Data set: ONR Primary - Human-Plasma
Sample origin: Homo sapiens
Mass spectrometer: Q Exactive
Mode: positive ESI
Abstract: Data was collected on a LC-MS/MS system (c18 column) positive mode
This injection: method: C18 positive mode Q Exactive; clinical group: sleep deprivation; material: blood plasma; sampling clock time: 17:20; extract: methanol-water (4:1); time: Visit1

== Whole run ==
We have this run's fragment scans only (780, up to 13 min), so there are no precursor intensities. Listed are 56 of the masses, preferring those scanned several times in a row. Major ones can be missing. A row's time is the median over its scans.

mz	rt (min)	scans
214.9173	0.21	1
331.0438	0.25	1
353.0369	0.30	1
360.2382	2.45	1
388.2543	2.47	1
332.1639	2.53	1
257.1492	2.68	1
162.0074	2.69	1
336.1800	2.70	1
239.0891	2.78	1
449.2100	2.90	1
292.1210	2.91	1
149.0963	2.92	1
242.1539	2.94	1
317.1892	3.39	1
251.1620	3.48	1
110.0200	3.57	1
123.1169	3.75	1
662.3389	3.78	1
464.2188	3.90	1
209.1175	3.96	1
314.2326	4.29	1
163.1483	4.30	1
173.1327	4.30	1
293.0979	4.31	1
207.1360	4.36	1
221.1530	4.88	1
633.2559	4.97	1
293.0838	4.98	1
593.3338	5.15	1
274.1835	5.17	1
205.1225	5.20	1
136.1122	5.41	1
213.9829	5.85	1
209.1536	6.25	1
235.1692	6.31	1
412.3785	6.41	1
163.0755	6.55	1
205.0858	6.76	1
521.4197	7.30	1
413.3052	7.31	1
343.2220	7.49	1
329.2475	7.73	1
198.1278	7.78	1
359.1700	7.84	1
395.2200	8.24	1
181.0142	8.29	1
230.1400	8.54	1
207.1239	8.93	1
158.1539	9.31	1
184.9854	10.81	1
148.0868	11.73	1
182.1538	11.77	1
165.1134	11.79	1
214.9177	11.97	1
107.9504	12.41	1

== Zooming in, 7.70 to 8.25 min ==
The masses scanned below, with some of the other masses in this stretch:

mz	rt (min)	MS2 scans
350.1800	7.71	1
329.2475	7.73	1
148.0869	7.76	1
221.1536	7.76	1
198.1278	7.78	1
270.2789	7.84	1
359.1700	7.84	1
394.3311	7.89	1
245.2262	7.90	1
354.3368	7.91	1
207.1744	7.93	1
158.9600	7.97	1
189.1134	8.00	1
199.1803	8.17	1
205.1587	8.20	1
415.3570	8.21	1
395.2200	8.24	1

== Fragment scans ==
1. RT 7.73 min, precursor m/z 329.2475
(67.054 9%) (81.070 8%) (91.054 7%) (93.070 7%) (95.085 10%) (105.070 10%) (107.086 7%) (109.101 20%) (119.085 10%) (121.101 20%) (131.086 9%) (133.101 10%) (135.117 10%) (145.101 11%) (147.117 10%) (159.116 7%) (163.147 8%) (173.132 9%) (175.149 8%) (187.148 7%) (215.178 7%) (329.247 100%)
Ion formula C22H33O2+; adduct and structure open. (p = 1.00).
Peak formulas, by exact mass: m/z 67.054 C5H7+; m/z 81.070 C6H9+; m/z 91.054 C7H7+; m/z 93.070 C7H9+; m/z 95.085 C7H11+; m/z 105.070 C8H9+; m/z 107.086 C8H11+; m/z 109.101 C8H13+; m/z 119.085 C9H11+; m/z 121.101 C9H13+; m/z 131.086 C10H11+ (C12H22O2 lost); m/z 133.101 C10H13+ (C12H20O2 lost); m/z 135.117 C10H15+ (C12H18O2 lost); m/z 145.101 C11H13+ (C11H20O2 lost); m/z 147.117 C11H15+ (C11H18O2 lost); m/z 159.116 C12H15+ (C10H18O2 lost); m/z 163.147 C12H19+ (C10H14O2 lost); m/z 173.132 C13H17+ (C9H16O2 lost); m/z 175.149 C13H19+ (C9H14O2 lost); m/z 187.148 C14H19+ (C8H14O2 lost); m/z 329.247 precursor

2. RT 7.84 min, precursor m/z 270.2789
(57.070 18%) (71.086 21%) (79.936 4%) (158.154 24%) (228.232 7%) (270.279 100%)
Ion C17H36NO+, likely [M+H]+ of C17H35NO; structure open. (p = 0.97).
Candidates for C17H35NO [M+H]+, with the chance of each: N,N-bis(2-ethylhexyl)formamide, CCCCC(CC)CN(C=O)CC(CC)CCCC 28%; N,N-dioctylformamide, CCCCCCCCN(C=O)CCCCCCCC 6%; N-octylnonanamide, CCCCCCCCNC(=O)CCCCCCCC 4%; not listed 62%
Peak formulas, by exact mass: m/z 57.070 C4H9+; m/z 71.086 C5H11+ (C12H25NO lost); m/z 158.154 C9H20NO+ (C8H16 lost); m/z 228.232 C14H30NO+ (C3H6 lost); m/z 270.279 precursor

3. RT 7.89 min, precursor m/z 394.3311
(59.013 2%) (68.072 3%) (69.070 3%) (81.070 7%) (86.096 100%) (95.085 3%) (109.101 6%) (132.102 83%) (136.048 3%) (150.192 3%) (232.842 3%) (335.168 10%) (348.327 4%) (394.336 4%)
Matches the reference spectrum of FA 18:2 amide of leucine: C24H43NO3, ion [M+H]+.
Peak formulas, by exact mass: m/z 81.070 C6H9+; m/z 86.096 C5H12N+; m/z 95.085 C7H11+; m/z 109.101 C8H13+; m/z 132.102 C6H14NO2+; m/z 348.327 C23H42NO+ (CH2O2 lost); m/z 394.336 precursor

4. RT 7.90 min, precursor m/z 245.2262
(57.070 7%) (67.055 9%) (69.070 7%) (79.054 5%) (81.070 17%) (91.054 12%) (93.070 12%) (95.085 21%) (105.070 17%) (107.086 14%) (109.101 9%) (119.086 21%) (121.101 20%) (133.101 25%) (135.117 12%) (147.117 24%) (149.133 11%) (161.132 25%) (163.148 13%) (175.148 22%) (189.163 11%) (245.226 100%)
Ion formula C18H29+; adduct and structure open. (p = 1.00).
Peak formulas, by exact mass: m/z 57.070 C4H9+ (C14H20 lost); m/z 67.055 C5H7+ (C13H22 lost); m/z 69.070 C5H9+ (C13H20 lost); m/z 79.054 C6H7+ (C12H22 lost); m/z 81.070 C6H9+ (C12H20 lost); m/z 91.054 C7H7+ (C11H22 lost); m/z 93.070 C7H9+ (C11H20 lost); m/z 95.085 C7H11+ (C11H18 lost); m/z 105.070 C8H9+ (C10H20 lost); m/z 107.086 C8H11+ (C10H18 lost); m/z 109.101 C8H13+ (C10H16 lost); m/z 119.086 C9H11+ (C9H18 lost); m/z 121.101 C9H13+ (C9H16 lost); m/z 133.101 C10H13+ (C8H16 lost); m/z 135.117 C10H15+ (C8H14 lost); m/z 147.117 C11H15+ (C7H14 lost); m/z 149.133 C11H17+ (C7H12 lost); m/z 161.132 C12H17+ (C6H12 lost); m/z 163.148 C12H19+ (C6H10 lost); m/z 175.148 C13H19+ (C5H10 lost); m/z 189.163 C14H21+ (C4H8 lost); m/z 245.226 precursor

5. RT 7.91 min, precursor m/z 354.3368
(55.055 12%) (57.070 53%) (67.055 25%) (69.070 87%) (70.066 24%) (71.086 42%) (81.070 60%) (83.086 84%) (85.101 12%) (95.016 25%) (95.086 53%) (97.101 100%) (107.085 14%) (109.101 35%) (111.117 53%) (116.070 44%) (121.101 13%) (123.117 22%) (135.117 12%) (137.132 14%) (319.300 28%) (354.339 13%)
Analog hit: FA 22:1 amide | [M+H]+ | delta +15.9949 | +O. 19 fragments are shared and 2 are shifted. Likely C22H43NO2, observed as [M+H]+. The scaffold is a hypothesis.
Peak formulas, by exact mass: m/z 55.055 C4H7+; m/z 57.070 C4H9+; m/z 67.055 C5H7+; m/z 69.070 C5H9+; m/z 71.086 C5H11+; m/z 81.070 C6H9+; m/z 83.086 C6H11+; m/z 85.101 C6H13+; m/z 95.086 C7H11+; m/z 97.101 C7H13+; m/z 107.085 C8H11+; m/z 109.101 C8H13+; m/z 111.117 C8H15+; m/z 116.070 C5H10NO2+; m/z 121.101 C9H13+; m/z 123.117 C9H15+; m/z 135.117 C10H15+; m/z 137.132 C10H17+; m/z 319.300 C22H39O+ (H2O + NH3 lost); m/z 354.339 precursor

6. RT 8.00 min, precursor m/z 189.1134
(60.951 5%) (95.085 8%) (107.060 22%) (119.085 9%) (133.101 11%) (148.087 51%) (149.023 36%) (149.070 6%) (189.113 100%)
Ion formula C10H13N4+; adduct and structure open. (p = 1.00).
Peak formulas, by exact mass: m/z 95.085 C7H11+ (C3H2N4 lost); m/z 107.060 C6H7N2+ (C4H6N2 lost); m/z 148.087 C8H10N3+ (C2H3N lost); m/z 189.113 precursor

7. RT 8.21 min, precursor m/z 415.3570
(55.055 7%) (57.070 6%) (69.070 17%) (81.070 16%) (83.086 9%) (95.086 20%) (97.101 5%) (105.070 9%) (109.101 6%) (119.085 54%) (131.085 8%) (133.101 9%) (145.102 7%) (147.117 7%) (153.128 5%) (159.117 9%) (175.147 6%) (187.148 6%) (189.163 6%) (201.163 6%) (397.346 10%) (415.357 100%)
Ion formula C28H47O2+; adduct and structure open. (p = 0.95).
Peak formulas, by exact mass: m/z 55.055 C4H7+; m/z 57.070 C4H9+; m/z 69.070 C5H9+; m/z 81.070 C6H9+; m/z 83.086 C6H11+; m/z 95.086 C7H11+; m/z 97.101 C7H13+; m/z 105.070 C8H9+; m/z 109.101 C8H13+; m/z 119.085 C9H11+; m/z 131.085 C10H11+; m/z 133.101 C10H13+; m/z 145.102 C11H13+; m/z 147.117 C11H15+; m/z 153.128 C10H17O+; m/z 159.117 C12H15+; m/z 175.147 C13H19+; m/z 187.148 C14H19+; m/z 189.163 C14H21+; m/z 201.163 C15H21+; m/z 397.346 C28H45O+ (H2O lost); m/z 415.357 precursor

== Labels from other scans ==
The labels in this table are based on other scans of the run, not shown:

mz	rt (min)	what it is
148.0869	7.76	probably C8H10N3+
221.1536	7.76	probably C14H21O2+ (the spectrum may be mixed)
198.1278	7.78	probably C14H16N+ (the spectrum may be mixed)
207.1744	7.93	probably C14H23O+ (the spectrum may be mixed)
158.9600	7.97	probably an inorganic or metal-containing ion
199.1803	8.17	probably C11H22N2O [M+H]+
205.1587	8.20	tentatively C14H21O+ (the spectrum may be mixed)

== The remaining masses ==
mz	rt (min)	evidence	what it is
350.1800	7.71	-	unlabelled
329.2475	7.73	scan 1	C22H33O2+
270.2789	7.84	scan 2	probably C17H35NO [M+H]+
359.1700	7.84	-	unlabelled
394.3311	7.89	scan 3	putatively FA 18:2 amide of leucine, C24H43NO3 [M+H]+
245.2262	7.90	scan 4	C18H29+
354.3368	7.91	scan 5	probably C22H43NO2 [M+H]+
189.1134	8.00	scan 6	C10H13N4+
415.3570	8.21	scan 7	C28H47O2+
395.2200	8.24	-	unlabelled